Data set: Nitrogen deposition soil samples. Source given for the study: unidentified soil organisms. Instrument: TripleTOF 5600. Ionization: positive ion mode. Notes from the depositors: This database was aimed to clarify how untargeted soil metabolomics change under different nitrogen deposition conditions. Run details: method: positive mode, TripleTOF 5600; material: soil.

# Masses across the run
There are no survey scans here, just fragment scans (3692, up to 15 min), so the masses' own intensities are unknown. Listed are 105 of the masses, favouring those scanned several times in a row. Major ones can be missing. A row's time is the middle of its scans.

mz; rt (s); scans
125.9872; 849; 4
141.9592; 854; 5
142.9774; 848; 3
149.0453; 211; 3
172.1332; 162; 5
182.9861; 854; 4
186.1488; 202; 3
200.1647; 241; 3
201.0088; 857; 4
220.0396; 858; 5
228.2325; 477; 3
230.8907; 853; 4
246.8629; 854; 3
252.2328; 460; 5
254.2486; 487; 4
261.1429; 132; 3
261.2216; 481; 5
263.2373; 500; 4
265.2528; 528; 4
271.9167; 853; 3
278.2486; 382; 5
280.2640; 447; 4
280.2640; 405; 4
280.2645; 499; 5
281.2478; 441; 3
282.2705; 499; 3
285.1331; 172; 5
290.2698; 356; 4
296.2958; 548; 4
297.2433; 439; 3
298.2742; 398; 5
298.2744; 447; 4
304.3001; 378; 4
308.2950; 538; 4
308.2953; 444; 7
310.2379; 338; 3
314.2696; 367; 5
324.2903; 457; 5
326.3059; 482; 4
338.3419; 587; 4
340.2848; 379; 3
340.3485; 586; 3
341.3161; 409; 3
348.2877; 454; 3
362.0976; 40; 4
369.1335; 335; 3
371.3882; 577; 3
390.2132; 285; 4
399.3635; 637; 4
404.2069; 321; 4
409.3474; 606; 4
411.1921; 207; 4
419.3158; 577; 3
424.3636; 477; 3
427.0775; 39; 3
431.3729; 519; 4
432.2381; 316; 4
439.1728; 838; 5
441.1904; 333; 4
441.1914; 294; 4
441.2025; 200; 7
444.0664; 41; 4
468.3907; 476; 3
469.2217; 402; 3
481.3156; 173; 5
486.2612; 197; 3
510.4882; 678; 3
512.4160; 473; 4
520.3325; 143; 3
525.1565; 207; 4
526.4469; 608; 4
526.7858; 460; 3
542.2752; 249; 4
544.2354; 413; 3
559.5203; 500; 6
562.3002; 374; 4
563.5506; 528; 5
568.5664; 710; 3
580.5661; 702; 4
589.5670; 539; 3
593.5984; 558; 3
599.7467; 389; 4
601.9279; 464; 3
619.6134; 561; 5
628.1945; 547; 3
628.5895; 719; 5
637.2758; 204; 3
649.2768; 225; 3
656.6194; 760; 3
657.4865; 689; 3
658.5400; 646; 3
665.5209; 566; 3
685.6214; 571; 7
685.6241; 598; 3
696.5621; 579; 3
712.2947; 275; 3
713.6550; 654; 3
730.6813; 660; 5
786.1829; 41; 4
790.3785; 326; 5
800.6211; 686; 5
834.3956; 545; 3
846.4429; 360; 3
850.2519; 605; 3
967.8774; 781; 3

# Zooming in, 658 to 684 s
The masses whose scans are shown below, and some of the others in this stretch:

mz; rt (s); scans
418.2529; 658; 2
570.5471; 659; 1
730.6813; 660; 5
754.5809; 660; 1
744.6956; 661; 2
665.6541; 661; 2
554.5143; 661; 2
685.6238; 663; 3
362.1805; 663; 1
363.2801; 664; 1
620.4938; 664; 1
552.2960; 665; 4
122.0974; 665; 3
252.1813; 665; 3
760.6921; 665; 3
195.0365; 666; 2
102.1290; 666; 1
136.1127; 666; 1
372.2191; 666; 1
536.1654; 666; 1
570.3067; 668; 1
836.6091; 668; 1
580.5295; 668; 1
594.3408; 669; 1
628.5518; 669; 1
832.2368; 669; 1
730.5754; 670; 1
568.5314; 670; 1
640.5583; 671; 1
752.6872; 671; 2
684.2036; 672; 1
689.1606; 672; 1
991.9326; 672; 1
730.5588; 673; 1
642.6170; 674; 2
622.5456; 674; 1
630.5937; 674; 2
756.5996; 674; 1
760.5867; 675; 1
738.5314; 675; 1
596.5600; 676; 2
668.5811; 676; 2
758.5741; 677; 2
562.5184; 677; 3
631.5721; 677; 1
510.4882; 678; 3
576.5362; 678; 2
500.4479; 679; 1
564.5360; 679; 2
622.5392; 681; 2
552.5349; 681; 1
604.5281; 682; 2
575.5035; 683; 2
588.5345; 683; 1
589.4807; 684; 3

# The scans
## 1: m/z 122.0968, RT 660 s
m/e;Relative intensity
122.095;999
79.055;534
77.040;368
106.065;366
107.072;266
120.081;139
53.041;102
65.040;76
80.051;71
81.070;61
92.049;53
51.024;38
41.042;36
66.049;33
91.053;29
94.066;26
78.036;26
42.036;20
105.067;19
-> Ion C8H12N+, likely [M+H]+ of C8H11N; structure open.
Candidates for C8H11N [M+H]+, with the chance of each: 2,4,6-Trimethylpyridine, Cc1cc(C)nc(C)c1: 0.28 | 2,3,6-trimethylpyridine, Cc1ccc(C)c(C)n1: 0.06 | 2,3,5-Trimethylpyridine, Cc1cnc(C)c(C)c1: 0.04 | not listed: 0.62
Peak formulas, by exact mass: 51.024 C4H3+ | 65.040 C5H5+ | 77.040 C6H5+ | 79.055 C6H7+ | 80.051 C5H6N+ | 81.070 C6H9+ | 91.053 C7H7+ | 92.049 C6H6N+ | 94.066 C6H8N+ | 106.065 C7H8N+ | 122.095 precursor

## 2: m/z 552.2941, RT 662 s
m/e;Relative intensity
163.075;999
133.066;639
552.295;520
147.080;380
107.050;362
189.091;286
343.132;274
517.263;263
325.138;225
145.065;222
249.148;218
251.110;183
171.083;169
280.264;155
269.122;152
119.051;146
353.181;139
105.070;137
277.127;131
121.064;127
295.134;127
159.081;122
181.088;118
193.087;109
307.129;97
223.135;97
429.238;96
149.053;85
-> Tentative composition C32H42NO7+.
Peak formulas, by exact mass: 105.070 C8H9+ | 107.050 C7H7O+ | 133.066 C9H9O+ | 145.065 C10H9O+ | 147.080 C10H11O+ | 159.081 C11H11O+ | 163.075 C10H11O2+ | 181.088 C10H13O3+ | 189.091 C12H13O2+ | 193.087 C11H13O3+ | 223.135 C13H19O3+ | 249.148 C15H21O3+ | 277.127 C12H21O7+ | 280.264 C18H34NO+ | 295.134 C19H19O3+ | 517.263 C32H37O6+ | 552.295 precursor

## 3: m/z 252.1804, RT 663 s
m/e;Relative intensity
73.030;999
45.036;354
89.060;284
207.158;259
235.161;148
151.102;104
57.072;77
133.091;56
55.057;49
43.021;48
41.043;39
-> The ion is C11H26NO5+. Another ion of the same compound would help confirm this.
Peak formulas, by exact mass: 73.030 C3H5O2+ | 89.060 C4H9O2+ | 207.158 C10H23O4+

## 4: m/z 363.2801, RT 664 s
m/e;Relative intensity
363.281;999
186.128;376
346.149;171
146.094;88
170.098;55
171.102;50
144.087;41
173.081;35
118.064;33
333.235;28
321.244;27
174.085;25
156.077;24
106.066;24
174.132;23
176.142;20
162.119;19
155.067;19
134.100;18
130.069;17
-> Tentatively Bis(2,6-diisopropylphenyl)carbodiimide, CC(C)c1cccc(C(C)C)c1N=C=Nc1c(C(C)C)cccc1C(C)C (C25H34N2, [M+H]+). This scan alone may not settle the call.
Candidates for C25H34N2 [M+H]+, with the chance of each: Bis(2,6-diisopropylphenyl)carbodiimide, CC(C)c1cccc(C(C)C)c1N=C=Nc1c(C(C)C)cccc1C(C)C: 0.66 | N,N'-bis[2,3-di(propan-2-yl)phenyl]methanediimine, CC(C)c1cccc(N=C=Nc2cccc(C(C)C)c2C(C)C)c1C(C)C: 0.03 | CC(C)c1ccc(N=C=Nc2c(C(C)C)cccc2C(C)C)c(C(C)C)c1: 0.03 | not listed: 0.28
Peak formulas, by exact mass: 106.066 C7H8N+ | 118.064 C8H8N+ | 170.098 C12H12N+ | 186.128 C13H16N+ | 333.235 C23H29N2+ | 363.281 precursor

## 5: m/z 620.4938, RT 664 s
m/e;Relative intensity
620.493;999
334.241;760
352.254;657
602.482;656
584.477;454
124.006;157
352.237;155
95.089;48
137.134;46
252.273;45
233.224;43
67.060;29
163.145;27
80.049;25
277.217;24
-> [M+H]+ of C34H69NO6S; a weak lead is Sulfobacin A, CC(C)CCCCCCCCCCCC(O)CC(=O)NC(CS(=O)(=O)O)C(O)CCCCCCCCCCCC(C)C or something close to it.
Peak formulas, by exact mass: 124.006 C2H6NO3S+ | 137.134 C10H17+ | 352.254 C17H38NO4S+ | 584.477 C34H66NO4S+ | 602.482 C34H68NO5S+ | 620.493 precursor

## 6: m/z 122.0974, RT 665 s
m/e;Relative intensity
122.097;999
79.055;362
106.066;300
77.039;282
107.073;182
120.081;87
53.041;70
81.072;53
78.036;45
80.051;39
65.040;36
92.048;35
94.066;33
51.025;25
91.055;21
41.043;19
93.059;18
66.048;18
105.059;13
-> Ion C8H12N+, likely [M+H]+ of C8H11N; structure open. Likely class: Pyridines and derivatives.
Candidates for C8H11N [M+H]+, with the chance of each: 2,4,6-Trimethylpyridine, Cc1cc(C)nc(C)c1: 0.28 | 2,3,6-trimethylpyridine, Cc1ccc(C)c(C)n1: 0.06 | 2,3,5-Trimethylpyridine, Cc1cnc(C)c(C)c1: 0.04 | not listed: 0.62
Peak formulas, by exact mass: 51.025 C4H3+ | 65.040 C5H5+ | 77.039 C6H5+ | 79.055 C6H7+ | 80.051 C5H6N+ | 91.055 C7H7+ | 92.048 C6H6N+ | 94.066 C6H8N+ | 106.066 C7H8N+ | 122.097 precursor

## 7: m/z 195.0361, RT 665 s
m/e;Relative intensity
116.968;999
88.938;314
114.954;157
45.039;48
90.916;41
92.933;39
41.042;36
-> Reads as inorganic or metal-containing ion.

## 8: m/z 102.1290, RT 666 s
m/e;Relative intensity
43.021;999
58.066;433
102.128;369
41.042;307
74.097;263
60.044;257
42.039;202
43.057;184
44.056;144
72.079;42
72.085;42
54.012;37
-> Ion C6H16N+, likely [M+H]+ of C6H15N; structure open. Some main peaks are unassigned, so the spectrum may be mixed.

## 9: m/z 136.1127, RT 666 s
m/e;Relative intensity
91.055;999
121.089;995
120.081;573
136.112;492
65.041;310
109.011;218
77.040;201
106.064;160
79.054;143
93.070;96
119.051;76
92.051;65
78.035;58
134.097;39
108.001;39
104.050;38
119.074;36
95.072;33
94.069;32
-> The ion is C9H14N+.
Peak formulas, by exact mass: 77.040 C6H5+ | 78.035 C5H4N+ | 79.054 C6H7+ | 91.055 C7H7+ | 92.051 C6H6N+ | 93.070 C7H9+ | 106.064 C7H8N+ | 120.081 C8H10N+ | 136.112 precursor

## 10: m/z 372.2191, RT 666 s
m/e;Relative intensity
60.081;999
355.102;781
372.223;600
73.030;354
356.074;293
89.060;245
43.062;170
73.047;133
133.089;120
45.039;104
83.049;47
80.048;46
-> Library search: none. No formula scored well. Fragments with one fitting formula: 89.060 C4H9O2+, 73.030 C3H5O2+, 60.081 C3H10N+. Possible markers: 89.060 (polyethylene glycol unit).

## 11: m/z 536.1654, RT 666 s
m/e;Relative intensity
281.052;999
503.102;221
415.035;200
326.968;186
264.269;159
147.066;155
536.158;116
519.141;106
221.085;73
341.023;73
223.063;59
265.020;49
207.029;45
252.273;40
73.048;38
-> Reads as siloxane background ion.

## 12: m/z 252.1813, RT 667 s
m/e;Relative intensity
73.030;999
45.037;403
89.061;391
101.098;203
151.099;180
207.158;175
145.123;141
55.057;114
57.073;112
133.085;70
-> Tentatively 2-[2-(2-butoxyethoxy)ethoxy]ethyl formate, CCCCOCCOCCOCCOC=O (C11H22O5, [M+NH4]+).
Candidates for C11H22O5 [M+NH4]+, with the chance of each: 2-[2-(2-butoxyethoxy)ethoxy]ethyl formate, CCCCOCCOCCOCCOC=O: 0.60 | not listed: 0.40
Peak formulas, by exact mass: 73.030 C3H5O2+ | 89.061 C4H9O2+ | 101.098 C6H13O+ | 133.085 C6H13O3+ | 145.123 C8H17O2+ | 207.158 C10H23O4+

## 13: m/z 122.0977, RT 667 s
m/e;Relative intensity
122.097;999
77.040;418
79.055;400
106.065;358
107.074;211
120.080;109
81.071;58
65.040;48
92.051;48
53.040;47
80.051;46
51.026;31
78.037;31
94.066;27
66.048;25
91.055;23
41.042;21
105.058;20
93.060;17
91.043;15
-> Ion C8H12N+, likely [M+H]+ of C8H11N; structure open.
Candidates for C8H11N [M+H]+, with the chance of each: 2,4,6-Trimethylpyridine, Cc1cc(C)nc(C)c1: 0.28 | 2,3,6-trimethylpyridine, Cc1ccc(C)c(C)n1: 0.06 | 2,3,5-Trimethylpyridine, Cc1cnc(C)c(C)c1: 0.04 | not listed: 0.62
Peak formulas, by exact mass: 53.040 C4H5+ | 65.040 C5H5+ | 77.040 C6H5+ | 79.055 C6H7+ | 80.051 C5H6N+ | 81.071 C6H9+ | 91.055 C7H7+ | 92.051 C6H6N+ | 94.066 C6H8N+ | 106.065 C7H8N+ | 122.097 precursor

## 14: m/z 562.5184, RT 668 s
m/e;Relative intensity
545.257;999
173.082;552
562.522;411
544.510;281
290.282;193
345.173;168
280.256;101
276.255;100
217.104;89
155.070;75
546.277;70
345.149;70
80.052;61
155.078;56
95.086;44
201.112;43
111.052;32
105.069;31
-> Tentative composition C36H68NO3+. Another ion of the same compound would help confirm this.

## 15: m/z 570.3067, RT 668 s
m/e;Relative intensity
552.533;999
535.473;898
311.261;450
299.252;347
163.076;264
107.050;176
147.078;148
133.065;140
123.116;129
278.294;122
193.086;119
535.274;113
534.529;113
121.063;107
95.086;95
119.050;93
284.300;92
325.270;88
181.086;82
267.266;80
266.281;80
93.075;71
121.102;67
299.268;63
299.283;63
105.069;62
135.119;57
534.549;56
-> Tentative composition C32H44NO8+. Another ion of the same compound would help confirm this. Some main peaks are unassigned, so the spectrum may be mixed.

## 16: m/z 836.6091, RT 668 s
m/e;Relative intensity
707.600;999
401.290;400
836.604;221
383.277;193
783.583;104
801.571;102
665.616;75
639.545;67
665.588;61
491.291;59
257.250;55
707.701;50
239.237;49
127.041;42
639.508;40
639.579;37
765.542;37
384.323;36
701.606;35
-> Tentative composition C44H86NO13+.
Candidates for C44H82O13 [M+NH4]+, with the chance of each: CCCCCCCCCCCCCCCC(=O)OCC1(OC2OC(CO)C(O)C(O)C2O)OC(CO)C(O)C1OC(=O)CCCCCCCCCCCCCCC: 0.07 | 2-O,3-O-dihexadecanoyl-alpha,alpha-trehalose, CCCCCCCCCCCCCCCC(=O)OC1C(OC2OC(CO)C(O)C(O)C2O)OC(CO)C(O)C1OC(=O)CCCCCCCCCCCCCCC: 0.06 | CCCCCCCCCCCCCCCC(=O)OCC1OC(COC(=O)CCCCCCCCCCCCCCC)(OC2OC(CO)C(O)C(O)C2O)C(O)C1O: 0.05 | CCCCCCCCCCCCCCCC(=O)OCC1OC(OC2(COC(=O)CCCCCCCCCCCCCCC)OC(CO)C(O)C2O)C(O)C(O)C1O: 0.05 | CCCCCCCCCCCCCCCC(=O)OCC1OC(OC2(CO)OC(COC(=O)CCCCCCCCCCCCCCC)C(O)C2O)C(O)C(O)C1O: 0.04 | not listed: 0.73
Peak formulas, by exact mass: 127.041 C6H7O3+ | 239.237 C16H31O+ | 257.250 C16H33O2+ | 401.290 C22H41O6+ | 491.291 C24H43O10+ | 639.508 C34H71O10+ | 665.616 C42H81O5+ | 707.600 C40H83O9+ | 783.583 C41H83O13+ | 801.571 C44H81O12+ | 836.604 precursor

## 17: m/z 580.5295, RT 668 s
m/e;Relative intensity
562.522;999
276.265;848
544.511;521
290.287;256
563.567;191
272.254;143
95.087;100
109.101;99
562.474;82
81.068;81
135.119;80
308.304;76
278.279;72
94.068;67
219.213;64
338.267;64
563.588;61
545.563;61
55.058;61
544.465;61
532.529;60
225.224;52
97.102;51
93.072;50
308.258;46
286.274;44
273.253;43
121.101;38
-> Tentative composition C36H70NO4+.
Peak formulas, by exact mass: 93.072 C7H9+ | 95.087 C7H11+ | 97.102 C7H13+ | 109.101 C8H13+ | 219.213 C16H27+ | 286.274 C17H36NO2+ | 290.287 C20H36N+ | 308.258 C19H34NO2+ | 338.267 C20H36NO3+ | 544.511 C36H66NO2+ | 562.522 C36H68NO3+

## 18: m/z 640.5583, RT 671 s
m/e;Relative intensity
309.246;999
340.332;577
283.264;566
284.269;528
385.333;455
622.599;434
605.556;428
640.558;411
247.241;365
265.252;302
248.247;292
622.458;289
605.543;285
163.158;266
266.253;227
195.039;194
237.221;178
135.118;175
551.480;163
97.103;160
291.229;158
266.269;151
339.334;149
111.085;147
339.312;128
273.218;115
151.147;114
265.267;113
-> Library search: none. No formula scored well. Fragments with one fitting formula: 135.118 C10H15+, 97.103 C7H13+.

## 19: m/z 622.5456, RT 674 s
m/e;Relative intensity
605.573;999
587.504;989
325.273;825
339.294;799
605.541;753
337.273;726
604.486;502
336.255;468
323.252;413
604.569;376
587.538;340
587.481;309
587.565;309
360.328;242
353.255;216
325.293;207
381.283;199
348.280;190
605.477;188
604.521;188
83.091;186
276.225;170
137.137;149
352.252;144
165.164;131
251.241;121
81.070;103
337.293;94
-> Tentative composition C38H72NO5+.
Peak formulas, by exact mass: 81.070 C6H9+ | 165.164 C12H21+ | 325.273 C20H37O3+ | 325.293 C24H37+ | 336.255 C20H34NO3+ | 337.273 C21H37O3+ | 337.293 C25H37+ | 352.252 C20H34NO4+ | 360.328 C24H42NO+ | 587.504 C38H67O4+

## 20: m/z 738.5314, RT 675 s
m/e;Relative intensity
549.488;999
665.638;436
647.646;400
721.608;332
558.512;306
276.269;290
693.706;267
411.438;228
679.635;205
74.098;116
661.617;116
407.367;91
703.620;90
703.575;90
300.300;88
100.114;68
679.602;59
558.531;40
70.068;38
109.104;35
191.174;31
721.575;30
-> Tentative composition C38H77NO10P+.

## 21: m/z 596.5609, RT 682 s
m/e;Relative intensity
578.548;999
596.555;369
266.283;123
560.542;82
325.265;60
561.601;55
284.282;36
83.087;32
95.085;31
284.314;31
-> Ion C37H74NO4+, likely [M+H]+ of C37H73NO4; structure open.
Peak formulas, by exact mass: 266.283 C18H36N+ | 560.542 C37H70NO2+ | 578.548 C37H72NO3+

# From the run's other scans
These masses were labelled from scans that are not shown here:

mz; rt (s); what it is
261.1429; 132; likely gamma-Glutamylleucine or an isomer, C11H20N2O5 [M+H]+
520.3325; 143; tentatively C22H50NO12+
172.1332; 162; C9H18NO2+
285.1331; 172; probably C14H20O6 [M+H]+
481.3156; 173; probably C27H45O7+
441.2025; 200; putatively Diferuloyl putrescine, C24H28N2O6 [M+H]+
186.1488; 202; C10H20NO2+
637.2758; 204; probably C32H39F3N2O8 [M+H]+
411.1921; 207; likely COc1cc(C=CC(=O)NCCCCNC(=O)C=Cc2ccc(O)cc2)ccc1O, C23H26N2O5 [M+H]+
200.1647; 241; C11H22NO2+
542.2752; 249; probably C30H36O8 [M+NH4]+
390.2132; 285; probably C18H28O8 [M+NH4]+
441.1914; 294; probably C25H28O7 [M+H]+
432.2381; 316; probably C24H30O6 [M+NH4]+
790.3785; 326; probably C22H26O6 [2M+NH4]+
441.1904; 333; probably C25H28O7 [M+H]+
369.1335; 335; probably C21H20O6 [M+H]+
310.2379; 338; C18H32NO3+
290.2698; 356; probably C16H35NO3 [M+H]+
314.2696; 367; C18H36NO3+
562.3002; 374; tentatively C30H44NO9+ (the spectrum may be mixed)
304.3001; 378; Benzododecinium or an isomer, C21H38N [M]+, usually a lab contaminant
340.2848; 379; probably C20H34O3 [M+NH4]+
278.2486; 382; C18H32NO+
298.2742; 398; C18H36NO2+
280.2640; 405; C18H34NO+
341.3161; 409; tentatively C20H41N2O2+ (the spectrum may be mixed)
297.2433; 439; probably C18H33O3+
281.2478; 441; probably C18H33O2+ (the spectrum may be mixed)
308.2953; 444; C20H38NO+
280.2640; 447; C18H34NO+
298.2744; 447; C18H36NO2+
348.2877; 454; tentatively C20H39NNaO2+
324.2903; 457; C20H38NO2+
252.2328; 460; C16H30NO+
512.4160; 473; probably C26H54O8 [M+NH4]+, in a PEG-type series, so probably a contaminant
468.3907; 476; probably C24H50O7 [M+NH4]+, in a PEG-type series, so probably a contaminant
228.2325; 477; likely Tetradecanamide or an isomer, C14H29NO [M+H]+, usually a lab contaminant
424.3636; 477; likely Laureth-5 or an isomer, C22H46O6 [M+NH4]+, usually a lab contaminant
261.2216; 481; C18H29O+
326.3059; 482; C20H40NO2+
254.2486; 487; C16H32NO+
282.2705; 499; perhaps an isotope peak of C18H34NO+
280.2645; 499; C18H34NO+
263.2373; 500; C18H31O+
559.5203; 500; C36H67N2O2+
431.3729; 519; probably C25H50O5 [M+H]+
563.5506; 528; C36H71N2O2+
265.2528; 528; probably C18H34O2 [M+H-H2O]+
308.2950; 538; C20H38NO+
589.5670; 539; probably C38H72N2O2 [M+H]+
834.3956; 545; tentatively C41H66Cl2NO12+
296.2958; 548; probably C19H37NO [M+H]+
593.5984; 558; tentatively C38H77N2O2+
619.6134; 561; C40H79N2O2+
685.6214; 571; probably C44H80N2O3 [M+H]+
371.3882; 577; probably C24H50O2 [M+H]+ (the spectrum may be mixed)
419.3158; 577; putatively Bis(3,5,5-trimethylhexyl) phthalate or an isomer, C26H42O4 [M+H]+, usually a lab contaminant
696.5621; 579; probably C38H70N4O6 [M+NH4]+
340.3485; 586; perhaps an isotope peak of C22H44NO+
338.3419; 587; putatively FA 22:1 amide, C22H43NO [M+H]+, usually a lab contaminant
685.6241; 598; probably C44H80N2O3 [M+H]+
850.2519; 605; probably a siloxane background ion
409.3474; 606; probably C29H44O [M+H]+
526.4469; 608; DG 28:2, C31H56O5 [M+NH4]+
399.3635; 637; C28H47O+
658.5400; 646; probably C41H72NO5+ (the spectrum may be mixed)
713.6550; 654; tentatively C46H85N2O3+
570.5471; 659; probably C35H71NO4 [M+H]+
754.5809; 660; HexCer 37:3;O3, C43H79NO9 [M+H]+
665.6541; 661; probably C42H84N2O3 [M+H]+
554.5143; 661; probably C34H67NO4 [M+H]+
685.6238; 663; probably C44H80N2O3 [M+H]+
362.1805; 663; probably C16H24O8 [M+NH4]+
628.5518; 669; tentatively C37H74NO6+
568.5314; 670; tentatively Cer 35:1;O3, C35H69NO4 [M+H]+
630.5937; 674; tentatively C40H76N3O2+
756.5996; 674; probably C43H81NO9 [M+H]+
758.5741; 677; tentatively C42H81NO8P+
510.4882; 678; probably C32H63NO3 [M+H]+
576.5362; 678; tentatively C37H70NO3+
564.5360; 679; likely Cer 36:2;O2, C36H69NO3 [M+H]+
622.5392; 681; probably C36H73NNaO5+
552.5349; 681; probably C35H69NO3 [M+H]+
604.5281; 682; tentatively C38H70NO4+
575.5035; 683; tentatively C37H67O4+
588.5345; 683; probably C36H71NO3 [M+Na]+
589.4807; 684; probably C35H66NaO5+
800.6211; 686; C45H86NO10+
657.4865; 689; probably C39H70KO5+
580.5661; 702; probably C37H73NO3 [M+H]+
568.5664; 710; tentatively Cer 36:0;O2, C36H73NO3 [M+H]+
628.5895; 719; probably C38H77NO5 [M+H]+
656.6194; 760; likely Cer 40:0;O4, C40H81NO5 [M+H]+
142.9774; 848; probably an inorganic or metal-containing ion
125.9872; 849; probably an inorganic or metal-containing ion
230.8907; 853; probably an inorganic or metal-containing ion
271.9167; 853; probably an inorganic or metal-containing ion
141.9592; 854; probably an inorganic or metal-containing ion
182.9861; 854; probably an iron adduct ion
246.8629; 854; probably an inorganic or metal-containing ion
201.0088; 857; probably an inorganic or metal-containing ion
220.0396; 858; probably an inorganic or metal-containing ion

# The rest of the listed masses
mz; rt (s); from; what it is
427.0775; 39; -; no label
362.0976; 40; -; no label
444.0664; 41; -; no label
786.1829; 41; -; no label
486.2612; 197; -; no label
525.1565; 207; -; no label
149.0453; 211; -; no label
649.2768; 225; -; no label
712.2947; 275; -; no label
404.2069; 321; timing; probably [M+NH4]+ of the molecule that gives 790.3785 (C22H26O6)
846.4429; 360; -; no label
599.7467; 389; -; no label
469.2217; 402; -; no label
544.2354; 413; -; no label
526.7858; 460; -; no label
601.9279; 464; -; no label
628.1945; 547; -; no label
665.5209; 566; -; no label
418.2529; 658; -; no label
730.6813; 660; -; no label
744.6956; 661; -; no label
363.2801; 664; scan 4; tentatively Bis(2,6-diisopropylphenyl)carbodiimide, C25H34N2 [M+H]+, usually a lab contaminant
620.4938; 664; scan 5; tentatively Sulfobacin A or an isomer, C34H69NO6S [M+H]+
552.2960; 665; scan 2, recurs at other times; tentatively C32H42NO7+ (perhaps background, or a peak's tail)
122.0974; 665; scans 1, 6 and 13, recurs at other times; probably C8H11N [M+H]+ (perhaps background, or a peak's tail)
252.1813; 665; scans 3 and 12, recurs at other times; tentatively 2-[2-(2-butoxyethoxy)ethoxy]ethyl formate, C11H22O5 [M+NH4]+, usually a lab contaminant (perhaps background, or a peak's tail)
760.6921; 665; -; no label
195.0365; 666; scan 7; probably an inorganic or metal-containing ion
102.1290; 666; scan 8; probably C6H15N [M+H]+ (the spectrum may be mixed)
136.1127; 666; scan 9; C9H14N+
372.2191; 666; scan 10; no label
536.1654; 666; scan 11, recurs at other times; probably a siloxane background ion (perhaps background, or a peak's tail)
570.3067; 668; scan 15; tentatively C32H44NO8+ (the spectrum may be mixed)
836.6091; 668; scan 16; tentatively C44H86NO13+
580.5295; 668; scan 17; tentatively C36H70NO4+
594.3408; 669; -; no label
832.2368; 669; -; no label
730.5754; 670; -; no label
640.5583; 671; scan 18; no label
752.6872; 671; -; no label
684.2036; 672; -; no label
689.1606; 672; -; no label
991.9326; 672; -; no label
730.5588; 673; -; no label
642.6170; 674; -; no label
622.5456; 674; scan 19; tentatively C38H72NO5+
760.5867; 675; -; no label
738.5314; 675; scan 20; tentatively C38H77NO10P+
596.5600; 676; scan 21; probably C37H73NO4 [M+H]+
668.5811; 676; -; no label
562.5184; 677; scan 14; tentatively C36H68NO3+
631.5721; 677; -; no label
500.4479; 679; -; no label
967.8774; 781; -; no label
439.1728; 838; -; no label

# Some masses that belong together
- At 326 s, 2 masses probably come from one molecule, C22H26O6: 790.3785 [2M+NH4]+ and 404.2069 [M+NH4]+.